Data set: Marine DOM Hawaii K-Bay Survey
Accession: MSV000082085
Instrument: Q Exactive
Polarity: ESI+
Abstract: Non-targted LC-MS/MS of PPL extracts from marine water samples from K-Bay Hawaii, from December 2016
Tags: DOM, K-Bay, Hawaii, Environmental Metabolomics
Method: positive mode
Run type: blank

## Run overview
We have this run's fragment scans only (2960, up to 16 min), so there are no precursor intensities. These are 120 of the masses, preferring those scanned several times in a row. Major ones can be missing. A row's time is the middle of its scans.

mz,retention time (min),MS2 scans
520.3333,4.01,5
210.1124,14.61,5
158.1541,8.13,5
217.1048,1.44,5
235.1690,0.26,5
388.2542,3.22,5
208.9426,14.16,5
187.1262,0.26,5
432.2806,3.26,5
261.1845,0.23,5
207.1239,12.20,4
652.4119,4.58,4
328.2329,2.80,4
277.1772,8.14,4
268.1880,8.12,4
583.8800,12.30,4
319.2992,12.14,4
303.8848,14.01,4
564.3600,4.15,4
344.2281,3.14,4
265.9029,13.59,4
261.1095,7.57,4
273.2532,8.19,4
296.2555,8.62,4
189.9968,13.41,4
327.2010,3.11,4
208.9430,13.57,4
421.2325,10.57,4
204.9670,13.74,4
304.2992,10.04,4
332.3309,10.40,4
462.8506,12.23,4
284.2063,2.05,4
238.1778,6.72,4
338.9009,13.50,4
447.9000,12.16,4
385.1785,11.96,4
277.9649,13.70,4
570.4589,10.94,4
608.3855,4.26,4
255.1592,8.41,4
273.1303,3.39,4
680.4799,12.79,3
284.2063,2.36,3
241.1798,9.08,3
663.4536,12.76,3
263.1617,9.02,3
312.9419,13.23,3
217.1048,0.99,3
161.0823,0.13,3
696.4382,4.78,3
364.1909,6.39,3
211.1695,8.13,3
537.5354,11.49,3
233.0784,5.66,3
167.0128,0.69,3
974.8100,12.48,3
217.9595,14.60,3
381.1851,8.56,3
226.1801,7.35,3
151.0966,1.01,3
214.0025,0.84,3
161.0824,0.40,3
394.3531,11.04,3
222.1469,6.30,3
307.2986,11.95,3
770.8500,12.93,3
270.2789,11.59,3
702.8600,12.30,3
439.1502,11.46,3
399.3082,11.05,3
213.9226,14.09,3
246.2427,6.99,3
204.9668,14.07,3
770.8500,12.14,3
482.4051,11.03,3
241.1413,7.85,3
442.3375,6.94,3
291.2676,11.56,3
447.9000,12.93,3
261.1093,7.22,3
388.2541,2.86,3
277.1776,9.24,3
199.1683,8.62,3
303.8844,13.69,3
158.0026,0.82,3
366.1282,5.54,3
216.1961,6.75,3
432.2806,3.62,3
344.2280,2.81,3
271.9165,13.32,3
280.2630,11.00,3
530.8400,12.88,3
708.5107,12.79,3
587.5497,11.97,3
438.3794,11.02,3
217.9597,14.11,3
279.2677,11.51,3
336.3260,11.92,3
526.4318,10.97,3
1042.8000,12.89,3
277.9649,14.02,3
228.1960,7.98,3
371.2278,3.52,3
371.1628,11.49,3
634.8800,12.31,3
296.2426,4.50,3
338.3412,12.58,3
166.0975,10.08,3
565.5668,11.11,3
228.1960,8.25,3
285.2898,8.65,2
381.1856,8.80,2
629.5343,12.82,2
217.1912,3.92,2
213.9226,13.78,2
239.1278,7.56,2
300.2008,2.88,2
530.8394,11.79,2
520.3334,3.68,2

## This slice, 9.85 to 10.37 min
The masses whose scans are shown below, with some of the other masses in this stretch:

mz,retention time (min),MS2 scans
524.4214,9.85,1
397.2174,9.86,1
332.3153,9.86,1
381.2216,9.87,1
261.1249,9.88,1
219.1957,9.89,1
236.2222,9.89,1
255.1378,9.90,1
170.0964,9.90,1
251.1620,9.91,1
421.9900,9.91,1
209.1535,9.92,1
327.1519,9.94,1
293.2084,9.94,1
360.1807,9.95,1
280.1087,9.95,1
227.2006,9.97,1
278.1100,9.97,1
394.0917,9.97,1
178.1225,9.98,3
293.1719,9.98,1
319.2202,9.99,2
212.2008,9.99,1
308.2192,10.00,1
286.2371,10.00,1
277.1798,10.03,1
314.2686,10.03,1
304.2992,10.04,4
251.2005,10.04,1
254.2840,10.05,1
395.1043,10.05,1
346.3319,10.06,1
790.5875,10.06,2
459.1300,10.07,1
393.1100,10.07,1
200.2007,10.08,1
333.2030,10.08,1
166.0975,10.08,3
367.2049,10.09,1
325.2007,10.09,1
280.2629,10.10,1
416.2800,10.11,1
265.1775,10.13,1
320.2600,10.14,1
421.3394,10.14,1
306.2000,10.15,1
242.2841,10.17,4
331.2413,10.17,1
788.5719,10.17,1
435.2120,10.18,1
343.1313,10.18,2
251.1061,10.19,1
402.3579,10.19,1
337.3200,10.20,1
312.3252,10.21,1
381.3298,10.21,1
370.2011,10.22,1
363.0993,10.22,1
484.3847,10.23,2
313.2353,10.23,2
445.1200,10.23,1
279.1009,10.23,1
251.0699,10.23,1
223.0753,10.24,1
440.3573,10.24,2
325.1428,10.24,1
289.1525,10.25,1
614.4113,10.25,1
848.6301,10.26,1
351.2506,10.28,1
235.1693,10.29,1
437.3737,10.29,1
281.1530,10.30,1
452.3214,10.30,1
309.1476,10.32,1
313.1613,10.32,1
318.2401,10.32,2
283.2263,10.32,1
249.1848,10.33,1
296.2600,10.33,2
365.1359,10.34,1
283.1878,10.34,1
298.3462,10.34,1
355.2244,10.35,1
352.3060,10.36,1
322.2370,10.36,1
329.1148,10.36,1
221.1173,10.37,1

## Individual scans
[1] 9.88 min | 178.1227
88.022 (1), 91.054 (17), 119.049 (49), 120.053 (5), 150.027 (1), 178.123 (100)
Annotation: Ion formula C11H16NO+; adduct and structure open. Estimated probability 1.00.
Assigned peaks: m/z 91.054 C7H7+ loss of C4H9NO; m/z 119.049 C8H7O+ loss of C3H9N; m/z 178.123 precursor

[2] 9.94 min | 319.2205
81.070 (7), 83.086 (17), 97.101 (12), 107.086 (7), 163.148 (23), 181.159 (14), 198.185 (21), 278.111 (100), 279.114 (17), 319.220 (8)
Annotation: Small ions: 163.148 C12H19+, 107.086 C8H11+, 97.101 C7H13+, 83.086 C6H11+, 81.070 C6H9+. No formula scored well. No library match.

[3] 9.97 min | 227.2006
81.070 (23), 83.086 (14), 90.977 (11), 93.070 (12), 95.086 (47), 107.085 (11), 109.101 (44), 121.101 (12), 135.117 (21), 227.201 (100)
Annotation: Ion C14H27O2+, likely [M+H]+ of C14H26O2; structure open. Estimated probability 0.97.
Assigned peaks: m/z 81.070 C6H9+; m/z 83.086 C6H11+; m/z 93.070 C7H9+; m/z 95.086 C7H11+; m/z 107.085 C8H11+; m/z 109.101 C8H13+; m/z 121.101 C9H13+; m/z 227.201 precursor

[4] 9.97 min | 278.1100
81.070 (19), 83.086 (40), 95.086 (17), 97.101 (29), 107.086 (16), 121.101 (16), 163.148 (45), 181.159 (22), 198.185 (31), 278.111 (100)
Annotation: Ion formula probably C12H25BrNO+. Estimated probability 0.70.
Assigned peaks: m/z 81.070 C6H9+; m/z 83.086 C6H11+; m/z 95.086 C7H11+; m/z 97.101 C7H13+; m/z 107.086 C8H11+; m/z 121.101 C9H13+; m/z 198.185 C12H24NO+ loss of HBr; m/z 278.111 precursor
Possible structures for C12H24BrNO [M+H]+ (probability): 12-bromododecanamide, NC(=O)CCCCCCCCCCCBr 0.37; something else 0.63

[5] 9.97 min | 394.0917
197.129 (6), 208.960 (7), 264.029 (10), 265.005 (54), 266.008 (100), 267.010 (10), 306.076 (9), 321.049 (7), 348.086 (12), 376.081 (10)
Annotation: Mass differences fit CH2O2 to 348.086. No formula scored well. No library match.

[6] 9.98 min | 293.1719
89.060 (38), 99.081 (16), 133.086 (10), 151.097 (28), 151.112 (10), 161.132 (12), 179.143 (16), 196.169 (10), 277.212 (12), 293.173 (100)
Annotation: Ion C15H26NaO4+, likely [M+Na]+ of C15H26O4; structure open. Another ion of the same compound would help confirm this. Estimated probability 0.82.
Assigned peaks: m/z 99.081 C6H11O+; m/z 151.097 C6H15O4+; m/z 151.112 C10H15O+; m/z 161.132 C12H17+; m/z 179.143 C12H19O+; m/z 293.173 precursor

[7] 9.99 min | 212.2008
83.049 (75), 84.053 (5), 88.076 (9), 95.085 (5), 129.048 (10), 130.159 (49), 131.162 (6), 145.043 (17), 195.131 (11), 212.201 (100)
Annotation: Ion C13H26NO+, likely [M+H]+ of C13H25NO; structure open. Estimated probability 0.94.
Assigned peaks: m/z 83.049 C5H7O+; m/z 88.076 C4H10NO+; m/z 95.085 C7H11+; m/z 130.159 C8H20N+ loss of C5H6O; m/z 212.201 precursor
Possible structures for C13H25NO [M+H]+ (probability): CCCCCCCCNC(=O)C=C(C)C (in silico) 0.14; N,N-dibutyl-3-methylbut-2-enamide, CCCCN(CCCC)C(=O)C=C(C)C 0.07; something else 0.79

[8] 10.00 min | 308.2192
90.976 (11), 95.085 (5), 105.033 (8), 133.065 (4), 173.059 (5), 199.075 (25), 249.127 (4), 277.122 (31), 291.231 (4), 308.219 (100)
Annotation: Ion formula C16H31NNaO3+; adduct and structure open. Another ion of the same compound would help confirm this.

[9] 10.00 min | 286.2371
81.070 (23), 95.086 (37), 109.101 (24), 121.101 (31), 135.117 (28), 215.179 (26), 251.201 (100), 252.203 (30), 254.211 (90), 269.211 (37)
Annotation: Ion formula C16H32NO3+; adduct and structure open. Estimated probability 1.00.
Assigned peaks: m/z 81.070 C6H9+; m/z 95.086 C7H11+; m/z 109.101 C8H13+; m/z 121.101 C9H13+; m/z 135.117 C10H15+; m/z 215.179 C16H23+; m/z 251.201 C16H27O2+ loss of H2O + NH3; m/z 254.211 C15H28NO2+ loss of CH4O; m/z 269.211 C16H29O3+ loss of NH3

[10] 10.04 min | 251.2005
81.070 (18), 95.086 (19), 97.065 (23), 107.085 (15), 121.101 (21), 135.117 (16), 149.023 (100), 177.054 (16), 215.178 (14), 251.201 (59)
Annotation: Ion formula C16H27O2+; adduct and structure open. Estimated probability 0.99.
Assigned peaks: m/z 81.070 C6H9+; m/z 95.086 C7H11+; m/z 97.065 C6H9O+; m/z 107.085 C8H11+; m/z 121.101 C9H13+; m/z 135.117 C10H15+; m/z 251.201 precursor

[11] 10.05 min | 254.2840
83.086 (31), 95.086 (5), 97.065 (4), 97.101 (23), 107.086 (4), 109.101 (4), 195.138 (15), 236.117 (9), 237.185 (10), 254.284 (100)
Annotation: Ion formula C17H36N+; adduct and structure open. Estimated probability 0.94.
Assigned peaks: m/z 83.086 C6H11+; m/z 95.086 C7H11+; m/z 97.101 C7H13+; m/z 109.101 C8H13+; m/z 254.284 precursor

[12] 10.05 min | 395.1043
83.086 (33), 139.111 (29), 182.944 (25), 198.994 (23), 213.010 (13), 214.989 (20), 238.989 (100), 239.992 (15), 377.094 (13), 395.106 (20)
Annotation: Mass differences fit H2O to 377.094. Ranked ion formulas (unconfirmed): C22H20O5P+ 0.56; C23H20ClO4+ 0.14; C15H24ClN2O6S+ 0.13. Under C22H20O5P+: fragment formulas: 377.094 C22H18O4P+, 83.086 C6H11+. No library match.

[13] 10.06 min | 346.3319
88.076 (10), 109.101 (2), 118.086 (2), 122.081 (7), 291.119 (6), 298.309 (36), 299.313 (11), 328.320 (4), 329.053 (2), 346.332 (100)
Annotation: Ion formula C20H44NO3+; adduct and structure open. Estimated probability 1.00. Class: Organonitrogen compounds.
Assigned peaks: m/z 88.076 C4H10NO+; m/z 109.101 C8H13+; m/z 118.086 C5H12NO2+; m/z 122.081 C4H12NO3+; m/z 298.309 C19H40NO+ loss of CH4O2; m/z 328.320 C20H42NO2+ loss of H2O; m/z 346.332 precursor
Possible structures for C20H44NO3 [M]+ (probability): CCCCCCCCCCCCCCCC[N+](O)(CCO)CCO (in silico) 0.18; something else 0.82

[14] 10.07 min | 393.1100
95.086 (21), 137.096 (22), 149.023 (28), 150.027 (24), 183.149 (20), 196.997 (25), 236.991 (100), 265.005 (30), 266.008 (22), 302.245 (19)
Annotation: Small ions: 95.086 C7H11+. No formula scored well. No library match.

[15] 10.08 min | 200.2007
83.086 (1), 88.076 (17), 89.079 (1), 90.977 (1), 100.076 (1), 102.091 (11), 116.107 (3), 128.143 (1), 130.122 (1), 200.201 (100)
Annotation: Ion C12H26NO+, likely [M+H]+ of C12H25NO; structure open. Estimated probability 0.98.
Assigned peaks: m/z 83.086 C6H11+; m/z 88.076 C4H10NO+; m/z 100.076 C5H10NO+; m/z 102.091 C5H12NO+ loss of C7H14; m/z 116.107 C6H14NO+ loss of C6H12; m/z 128.143 C8H18N+ loss of C4H8O; m/z 130.122 C7H16NO+ loss of C5H10; m/z 200.201 precursor
Possible structures for C12H25NO [M+H]+ (probability): Dodecanamide, CCCCCCCCCCCC(N)=O 0.44; N,N-Dimethyldecanamide, CCCCCCCCCC(=O)N(C)C 0.05; something else 0.51

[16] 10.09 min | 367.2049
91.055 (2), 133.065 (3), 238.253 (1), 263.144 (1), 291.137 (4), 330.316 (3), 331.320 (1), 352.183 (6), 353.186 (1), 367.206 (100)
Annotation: Small ions: 91.055 C7H7+. Often a marker: 91.055 (benzyl or tropylium); isomers are possible. No formula scored well. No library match.

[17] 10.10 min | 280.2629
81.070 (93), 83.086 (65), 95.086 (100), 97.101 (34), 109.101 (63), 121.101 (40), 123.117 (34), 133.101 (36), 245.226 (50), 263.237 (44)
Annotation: Probably FA 18:2 amide, C18H33NO, as [M+H]+. Estimated probability 0.77.
Assigned peaks: m/z 81.070 C6H9+; m/z 83.086 C6H11+; m/z 95.086 C7H11+; m/z 97.101 C7H13+; m/z 109.101 C8H13+; m/z 121.101 C9H13+; m/z 123.117 C9H15+; m/z 133.101 C10H13+; m/z 245.226 C18H29+ loss of H2O + NH3; m/z 263.237 C18H31O+ loss of NH3

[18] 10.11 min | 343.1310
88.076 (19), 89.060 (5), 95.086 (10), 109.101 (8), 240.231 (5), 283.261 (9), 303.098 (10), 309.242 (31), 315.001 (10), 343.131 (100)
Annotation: Small ions: 109.101 C8H13+, 95.086 C7H11+, 89.060 C4H9O2+, 88.076 C4H10NO+. Often a marker: 89.060 (polyethylene glycol unit); isomers are possible. No formula scored well. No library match.

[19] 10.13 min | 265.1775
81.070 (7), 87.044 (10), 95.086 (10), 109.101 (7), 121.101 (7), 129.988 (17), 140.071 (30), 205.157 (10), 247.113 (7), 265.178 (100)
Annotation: Ion formula probably C14H26NaO3+. This spectrum alone may not be enough to confirm it.

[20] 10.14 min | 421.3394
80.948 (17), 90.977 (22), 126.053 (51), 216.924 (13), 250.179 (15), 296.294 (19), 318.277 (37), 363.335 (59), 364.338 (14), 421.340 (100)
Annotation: [M+Na]+ of C23H46N2O3; probably pendecamaine, CCCCCCCCCCCCCCCC(=O)NCCC[N+](C)(C)CC(=O)[O-] or a near isomer. Estimated probability 0.80.
Assigned peaks: m/z 126.053 C4H9NNaO2+; m/z 250.179 C13H25NNaO2+; m/z 296.294 C19H38NO+; m/z 318.277 C19H37NNaO+; m/z 363.335 C21H44N2NaO+ loss of C2H2O2; m/z 421.340 precursor

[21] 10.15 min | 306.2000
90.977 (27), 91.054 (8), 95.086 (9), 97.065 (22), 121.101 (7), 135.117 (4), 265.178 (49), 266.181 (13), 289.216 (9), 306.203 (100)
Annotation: Small ions: 135.117 C10H15+, 121.101 C9H13+, 97.065 C6H9O+, 95.086 C7H11+, 91.054 C7H7+. Often a marker: 91.054 (benzyl or tropylium); isomers are possible. No formula scored well. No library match.

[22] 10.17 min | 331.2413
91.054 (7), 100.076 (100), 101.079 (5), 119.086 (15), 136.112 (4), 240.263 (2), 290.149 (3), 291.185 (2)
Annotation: Small ions: 119.086 C9H11+, 91.054 C7H7+. No formula scored well. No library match.

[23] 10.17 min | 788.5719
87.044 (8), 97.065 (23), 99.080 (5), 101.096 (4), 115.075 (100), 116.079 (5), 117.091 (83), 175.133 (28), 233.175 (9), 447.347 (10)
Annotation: Ion formula probably C39H82NO14+. Estimated probability 0.65.
Assigned peaks: m/z 87.044 C4H7O2+; m/z 97.065 C6H9O+; m/z 99.080 C6H11O+; m/z 101.096 C6H13O+; m/z 115.075 C6H11O2+; m/z 117.091 C6H13O2+; m/z 175.133 C9H19O3+; m/z 233.175 C12H25O4+
Possible structures for C39H78O14 [M+NH4]+ (probability): CC(O)COC(C)COC(C)COC(C)COC(C)COC(C)COC(C)COC(C)COC(C)COC(C)COC(C)COC(C)COCC1CO1 (in silico) 0.16; something else 0.84

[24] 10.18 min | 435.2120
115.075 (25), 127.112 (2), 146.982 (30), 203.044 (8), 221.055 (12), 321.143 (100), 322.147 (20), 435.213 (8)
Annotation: Ion C18H37NaO8P+, likely [M+Na]+ of C18H37O8P; structure open. Estimated probability 0.97. Class: Organic phosphoric acids and derivatives.
Assigned peaks: m/z 115.075 C6H11O2+; m/z 146.982 C2H5NaO4P+; m/z 203.044 C6H13NaO4P+; m/z 221.055 C6H15NaO5P+; m/z 321.143 C12H27NaO6P+; m/z 435.213 precursor
Possible structures for C18H37O8P [M+Na]+ (probability): bis(2-butoxyethyl) 2-(4-oxobutoxy)ethyl phosphate, CCCCOCCOP(=O)(OCCOCCCC)OCCOCCCC=O 0.11; CCCCOCCOP(=O)(OCCOCCCC)OCCOC(=O)CCC (in silico) 0.08; CCCCOCCOP(=O)(OCCOCCCC)OCCOC(=O)C(C)C (in silico) 0.03; something else 0.78

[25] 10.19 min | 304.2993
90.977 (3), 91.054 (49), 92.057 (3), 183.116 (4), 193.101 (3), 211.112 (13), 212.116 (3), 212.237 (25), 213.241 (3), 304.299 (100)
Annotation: Ion formula C21H38N+; adduct and structure open. Estimated probability 0.97. Class: Benzene and substituted derivatives. A better scan would help confirm this.
Assigned peaks: m/z 91.054 C7H7+; m/z 212.237 C14H30N+ loss of C7H8; m/z 304.299 precursor

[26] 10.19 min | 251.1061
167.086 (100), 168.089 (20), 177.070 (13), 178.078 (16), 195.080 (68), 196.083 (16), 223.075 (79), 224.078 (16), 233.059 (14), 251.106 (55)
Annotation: Ion formula C17H15O2+; adduct and structure open. Estimated probability 1.00.
Assigned peaks: m/z 167.086 C13H11+ loss of C4H4O2; m/z 177.070 C14H9+ loss of C3H6O2; m/z 178.078 C14H10+•; m/z 195.080 C14H11O+ loss of C3H4O; m/z 223.075 C15H11O2+ loss of C2H4; m/z 251.106 precursor

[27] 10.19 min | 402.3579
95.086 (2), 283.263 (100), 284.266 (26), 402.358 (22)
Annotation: [M]+ of C23H48NO4; probably 2-hexadecanoyloxyethyl-bis(2-hydroxyethyl)-methylazanium, CCCCCCCCCCCCCCCC(=O)OCC[N+](C)(CCO)CCO or a near isomer. Estimated probability 0.70.
Assigned peaks: m/z 283.263 C18H35O2+; m/z 402.358 precursor

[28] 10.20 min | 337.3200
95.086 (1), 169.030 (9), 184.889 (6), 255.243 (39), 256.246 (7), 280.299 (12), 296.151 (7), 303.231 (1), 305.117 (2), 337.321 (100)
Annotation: Ranked ion formulas (unconfirmed): C21H41N2O+ 0.13. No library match.

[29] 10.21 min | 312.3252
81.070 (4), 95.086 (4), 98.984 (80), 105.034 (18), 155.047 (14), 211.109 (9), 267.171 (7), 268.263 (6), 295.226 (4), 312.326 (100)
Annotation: Ion formula probably C20H42NO+. This spectrum alone may not be enough to confirm it.

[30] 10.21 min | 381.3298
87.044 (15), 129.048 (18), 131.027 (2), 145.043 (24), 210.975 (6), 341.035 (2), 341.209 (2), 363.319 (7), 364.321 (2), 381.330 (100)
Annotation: Mass differences fit H2O to 363.319. Small ions: 87.044 C4H7O2+. No formula scored well. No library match.

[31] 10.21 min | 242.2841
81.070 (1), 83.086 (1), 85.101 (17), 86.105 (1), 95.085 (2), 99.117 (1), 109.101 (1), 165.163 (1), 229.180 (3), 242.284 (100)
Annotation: Ion formula C16H36N+; adduct and structure open. Estimated probability 1.00. Class: Organonitrogen compounds.
Assigned peaks: m/z 83.086 C6H11+; m/z 85.101 C6H13+; m/z 242.284 precursor

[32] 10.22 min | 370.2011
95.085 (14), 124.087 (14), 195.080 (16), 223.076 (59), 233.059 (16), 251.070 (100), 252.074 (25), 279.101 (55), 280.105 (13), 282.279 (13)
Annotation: Ion formula probably C22H28NO4+. Some main peaks are unassigned, so the spectrum may be mixed.

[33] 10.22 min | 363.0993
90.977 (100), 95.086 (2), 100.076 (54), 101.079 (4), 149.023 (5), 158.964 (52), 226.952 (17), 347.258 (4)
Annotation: Ion formula C20H20KO4+; adduct and structure open. Another ion of the same compound would help confirm this. Some main peaks are unassigned, so the spectrum may be mixed.

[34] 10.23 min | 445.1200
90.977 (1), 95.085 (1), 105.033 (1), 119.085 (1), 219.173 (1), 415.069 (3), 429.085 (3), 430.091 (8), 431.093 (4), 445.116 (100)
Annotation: Small ions: 119.085 C9H11+, 95.085 C7H11+. No formula scored well. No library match.

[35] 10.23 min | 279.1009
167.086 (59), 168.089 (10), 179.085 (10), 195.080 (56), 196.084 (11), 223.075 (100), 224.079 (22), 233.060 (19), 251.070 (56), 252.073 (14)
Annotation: Ion C18H15O3+, likely [M+H]+ of C18H14O3; structure open. Estimated probability 0.97.
Assigned peaks: m/z 167.086 C13H11+; m/z 179.085 C14H11+; m/z 195.080 C14H11O+ loss of C4H4O2; m/z 223.075 C15H11O2+ loss of C3H4O; m/z 233.060 C16H9O2+ loss of C2H6O; m/z 251.070 C16H11O3+ loss of C2H4
Possible structures for C18H14O3 [M+H]+ (probability): 2-ethoxy-3-phenylnaphthalene-1,4-dione, CCOC1=C(c2ccccc2)C(=O)c2ccccc2C1=O 0.34; 2-ethoxy-6-phenylnaphthalene-1,4-dione, CCOC1=CC(=O)c2cc(-c3ccccc3)ccc2C1=O 0.12; 2-(4-ethoxyphenyl)naphthalene-1,4-dione, CCOc1ccc(C2=CC(=O)c3ccccc3C2=O)cc1 0.05; 2-ethoxy-5-phenylnaphthalene-1,4-dione, CCOC1=CC(=O)c2c(cccc2-c2ccccc2)C1=O 0.03; something else 0.46

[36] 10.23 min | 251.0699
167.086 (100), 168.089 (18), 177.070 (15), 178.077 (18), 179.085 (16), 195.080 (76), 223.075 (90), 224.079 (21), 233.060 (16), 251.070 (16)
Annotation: Ion formula C16H11O3+; adduct and structure open. Estimated probability 1.00.
Assigned peaks: m/z 167.086 C13H11+ loss of C3O3; m/z 177.070 C14H9+ loss of C2H2O3; m/z 178.077 C14H10+•; m/z 179.085 C14H11+ loss of C2O3; m/z 195.080 C14H11O+ loss of C2O2; m/z 223.075 C15H11O2+ loss of CO; m/z 233.060 C16H9O2+ loss of H2O; m/z 251.070 precursor

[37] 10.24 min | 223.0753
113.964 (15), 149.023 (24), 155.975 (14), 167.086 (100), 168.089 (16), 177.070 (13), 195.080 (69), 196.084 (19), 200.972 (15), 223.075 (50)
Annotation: Ion C15H11O2+, likely [M+H]+ of C15H10O2; structure open. Estimated probability 0.83.
Assigned peaks: m/z 167.086 C13H11+ loss of C2O2; m/z 177.070 C14H9+ loss of CH2O2; m/z 195.080 C14H11O+ loss of CO; m/z 223.075 precursor

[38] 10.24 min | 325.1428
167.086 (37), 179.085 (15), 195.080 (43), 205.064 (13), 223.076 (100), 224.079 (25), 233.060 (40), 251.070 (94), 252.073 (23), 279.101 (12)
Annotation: Ion C20H21O4+, likely [M+H]+ of C20H20O4; structure open. Estimated probability 0.97.
Assigned peaks: m/z 167.086 C13H11+; m/z 179.085 C14H11+; m/z 195.080 C14H11O+; m/z 205.064 C15H9O+; m/z 223.076 C15H11O2+; m/z 251.070 C16H11O3+ loss of C4H10O; m/z 279.101 C18H15O3+ loss of C2H6O
Possible structures for C20H20O4 [M+H]+ (probability): diethyl (E)-2,3-diphenylbut-2-enedioate, CCOC(=O)C(=C(C(=O)OCC)c1ccccc1)c1ccccc1 0.34; something else 0.66

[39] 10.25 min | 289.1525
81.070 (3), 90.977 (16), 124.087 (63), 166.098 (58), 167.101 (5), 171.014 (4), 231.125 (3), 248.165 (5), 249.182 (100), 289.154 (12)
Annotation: Ion formula probably C12H27NaO4P+. Another ion of the same compound would help confirm this.

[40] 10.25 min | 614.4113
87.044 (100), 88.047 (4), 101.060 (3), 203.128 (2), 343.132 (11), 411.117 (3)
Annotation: Ion formula probably C29H60NO12+. Estimated probability 0.52.
Assigned peaks: m/z 87.044 C4H7O2+

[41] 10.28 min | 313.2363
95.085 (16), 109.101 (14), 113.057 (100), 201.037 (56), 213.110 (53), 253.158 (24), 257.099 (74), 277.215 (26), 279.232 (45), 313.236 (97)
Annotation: Ion formula probably C18H33O4+. A better scan would help confirm this. Some main peaks are unassigned, so the spectrum may be mixed.

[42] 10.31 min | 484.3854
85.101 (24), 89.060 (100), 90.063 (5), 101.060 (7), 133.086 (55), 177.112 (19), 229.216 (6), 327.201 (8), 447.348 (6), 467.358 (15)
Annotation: Ion C24H54NO8+, likely [M+NH4]+ of C24H50O8; structure open. Estimated probability 0.97. Class: Organooxygen compounds.
Assigned peaks: m/z 85.101 C6H13+; m/z 89.060 C4H9O2+; m/z 101.060 C5H9O2+; m/z 133.086 C6H13O3+; m/z 177.112 C8H17O4+; m/z 229.216 C14H29O2+; m/z 327.201 C14H31O8+; m/z 467.358 C24H51O8+ loss of NH3
Possible structures for C24H50O8 [M+NH4]+ (probability): CCCCCCCCCCOCCOCCOCCOCCOCCOCCOCCO 0.50; something else 0.50

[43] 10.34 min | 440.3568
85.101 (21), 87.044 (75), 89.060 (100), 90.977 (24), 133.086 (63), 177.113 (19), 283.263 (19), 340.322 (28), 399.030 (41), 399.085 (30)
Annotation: Ion formula C22H50NO7+; adduct and structure open. Estimated probability 1.00. Class: Organooxygen compounds.
Assigned peaks: m/z 85.101 C6H13+; m/z 87.044 C4H7O2+; m/z 89.060 C4H9O2+; m/z 133.086 C6H13O3+; m/z 177.113 C8H17O4+; m/z 340.322 C21H42NO2+

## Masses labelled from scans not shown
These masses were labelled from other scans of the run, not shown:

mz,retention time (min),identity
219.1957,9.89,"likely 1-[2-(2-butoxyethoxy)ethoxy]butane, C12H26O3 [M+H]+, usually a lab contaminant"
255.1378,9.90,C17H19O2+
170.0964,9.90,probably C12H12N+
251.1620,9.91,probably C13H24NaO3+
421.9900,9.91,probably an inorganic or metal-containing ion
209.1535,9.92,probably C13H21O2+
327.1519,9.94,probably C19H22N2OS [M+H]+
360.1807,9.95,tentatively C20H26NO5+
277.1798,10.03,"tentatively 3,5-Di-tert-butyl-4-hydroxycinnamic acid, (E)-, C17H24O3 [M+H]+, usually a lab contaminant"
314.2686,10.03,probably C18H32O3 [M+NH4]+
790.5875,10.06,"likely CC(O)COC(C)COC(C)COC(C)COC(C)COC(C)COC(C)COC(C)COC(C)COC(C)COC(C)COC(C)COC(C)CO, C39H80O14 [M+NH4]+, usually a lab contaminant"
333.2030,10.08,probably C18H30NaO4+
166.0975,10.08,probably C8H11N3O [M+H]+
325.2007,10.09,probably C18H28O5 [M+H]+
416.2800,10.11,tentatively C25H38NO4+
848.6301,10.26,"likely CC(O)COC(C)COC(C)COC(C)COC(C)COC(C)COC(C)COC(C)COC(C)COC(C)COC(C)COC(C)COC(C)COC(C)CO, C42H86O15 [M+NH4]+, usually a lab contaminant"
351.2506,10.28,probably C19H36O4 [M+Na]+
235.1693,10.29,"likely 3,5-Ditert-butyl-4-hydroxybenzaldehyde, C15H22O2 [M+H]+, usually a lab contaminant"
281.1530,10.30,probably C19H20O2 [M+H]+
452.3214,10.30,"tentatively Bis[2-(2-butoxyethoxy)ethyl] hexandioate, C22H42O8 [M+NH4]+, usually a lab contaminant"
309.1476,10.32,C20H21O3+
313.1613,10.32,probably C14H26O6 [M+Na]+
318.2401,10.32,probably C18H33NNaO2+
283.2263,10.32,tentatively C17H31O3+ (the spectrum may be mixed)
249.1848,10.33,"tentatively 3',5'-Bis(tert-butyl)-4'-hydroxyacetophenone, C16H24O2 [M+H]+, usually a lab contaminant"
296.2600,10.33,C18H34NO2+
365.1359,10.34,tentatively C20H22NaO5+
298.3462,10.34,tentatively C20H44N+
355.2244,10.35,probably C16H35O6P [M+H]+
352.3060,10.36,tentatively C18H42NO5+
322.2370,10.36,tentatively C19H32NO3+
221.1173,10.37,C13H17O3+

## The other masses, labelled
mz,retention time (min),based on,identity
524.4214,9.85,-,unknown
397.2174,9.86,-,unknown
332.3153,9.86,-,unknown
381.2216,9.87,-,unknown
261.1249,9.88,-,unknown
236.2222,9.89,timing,"probably [M+NH4]+ of the molecule that gives 219.1957 (likely 1-[2-(2-butoxyethoxy)ethoxy]butane), usually a lab contaminant"
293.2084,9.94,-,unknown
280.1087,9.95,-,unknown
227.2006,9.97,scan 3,probably C14H26O2 [M+H]+
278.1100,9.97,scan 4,tentatively C12H25BrNO+
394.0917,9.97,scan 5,unknown
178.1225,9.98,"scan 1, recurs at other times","C11H16NO+ (perhaps background, or a peak's tail)"
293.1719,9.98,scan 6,probably C15H26O4 [M+Na]+
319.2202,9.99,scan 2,unknown
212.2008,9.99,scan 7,probably C13H25NO [M+H]+
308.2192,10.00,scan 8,probably C16H31NNaO3+
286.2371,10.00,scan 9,C16H32NO3+
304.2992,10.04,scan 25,probably C21H38N+
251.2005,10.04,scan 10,C16H27O2+
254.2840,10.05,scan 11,C17H36N+
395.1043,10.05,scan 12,unknown
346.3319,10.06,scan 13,C20H44NO3+
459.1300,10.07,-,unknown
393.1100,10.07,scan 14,unknown
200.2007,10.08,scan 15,probably C12H25NO [M+H]+
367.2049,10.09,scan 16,unknown
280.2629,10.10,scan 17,"likely FA 18:2 amide, C18H33NO [M+H]+"
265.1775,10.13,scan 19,tentatively C14H26NaO3+
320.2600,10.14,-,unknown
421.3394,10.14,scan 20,"likely pendecamaine or an isomer, C23H46N2O3 [M+Na]+, usually a lab contaminant"
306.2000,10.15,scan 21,unknown
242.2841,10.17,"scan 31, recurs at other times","C16H36N+ (perhaps background, or a peak's tail)"
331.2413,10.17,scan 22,unknown
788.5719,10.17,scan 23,tentatively C39H82NO14+
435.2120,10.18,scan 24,probably C18H37O8P [M+Na]+
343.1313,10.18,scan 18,unknown
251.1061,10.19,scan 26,C17H15O2+
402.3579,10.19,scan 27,"likely 2-hexadecanoyloxyethyl-bis(2-hydroxyethyl)-methylazanium or an isomer, C23H48NO4 [M]+, usually a lab contaminant"
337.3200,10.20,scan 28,unknown
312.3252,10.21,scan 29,tentatively C20H42NO+
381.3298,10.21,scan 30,unknown
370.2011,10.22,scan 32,tentatively C22H28NO4+ (the spectrum may be mixed)
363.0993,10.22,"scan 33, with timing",probably [M+K]+ of the molecule that gives 325.1428 (C20H20O4)
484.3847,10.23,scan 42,probably C24H50O8 [M+NH4]+
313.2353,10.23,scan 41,tentatively C18H33O4+ (the spectrum may be mixed)
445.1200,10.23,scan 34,unknown
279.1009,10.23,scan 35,probably C18H14O3 [M+H]+
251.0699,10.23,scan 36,C16H11O3+
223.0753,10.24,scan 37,probably C15H10O2 [M+H]+
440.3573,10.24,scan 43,C22H50NO7+
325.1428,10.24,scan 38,probably C20H20O4 [M+H]+
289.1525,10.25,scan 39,tentatively C12H27NaO4P+
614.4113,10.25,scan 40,tentatively C29H60NO12+
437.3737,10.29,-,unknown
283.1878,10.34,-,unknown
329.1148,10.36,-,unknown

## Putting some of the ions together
- At 9.89 min, 2 masses probably come from one molecule, likely 1-[2-(2-butoxyethoxy)ethoxy]butane (C12H26O3), usually a lab contaminant: 219.1957 [M+H]+ and 236.2222 [M+NH4]+.
- At 10.24 min, 2 masses probably come from one molecule, C20H20O4: 325.1428 [M+H]+ and 363.0993 [M+K]+.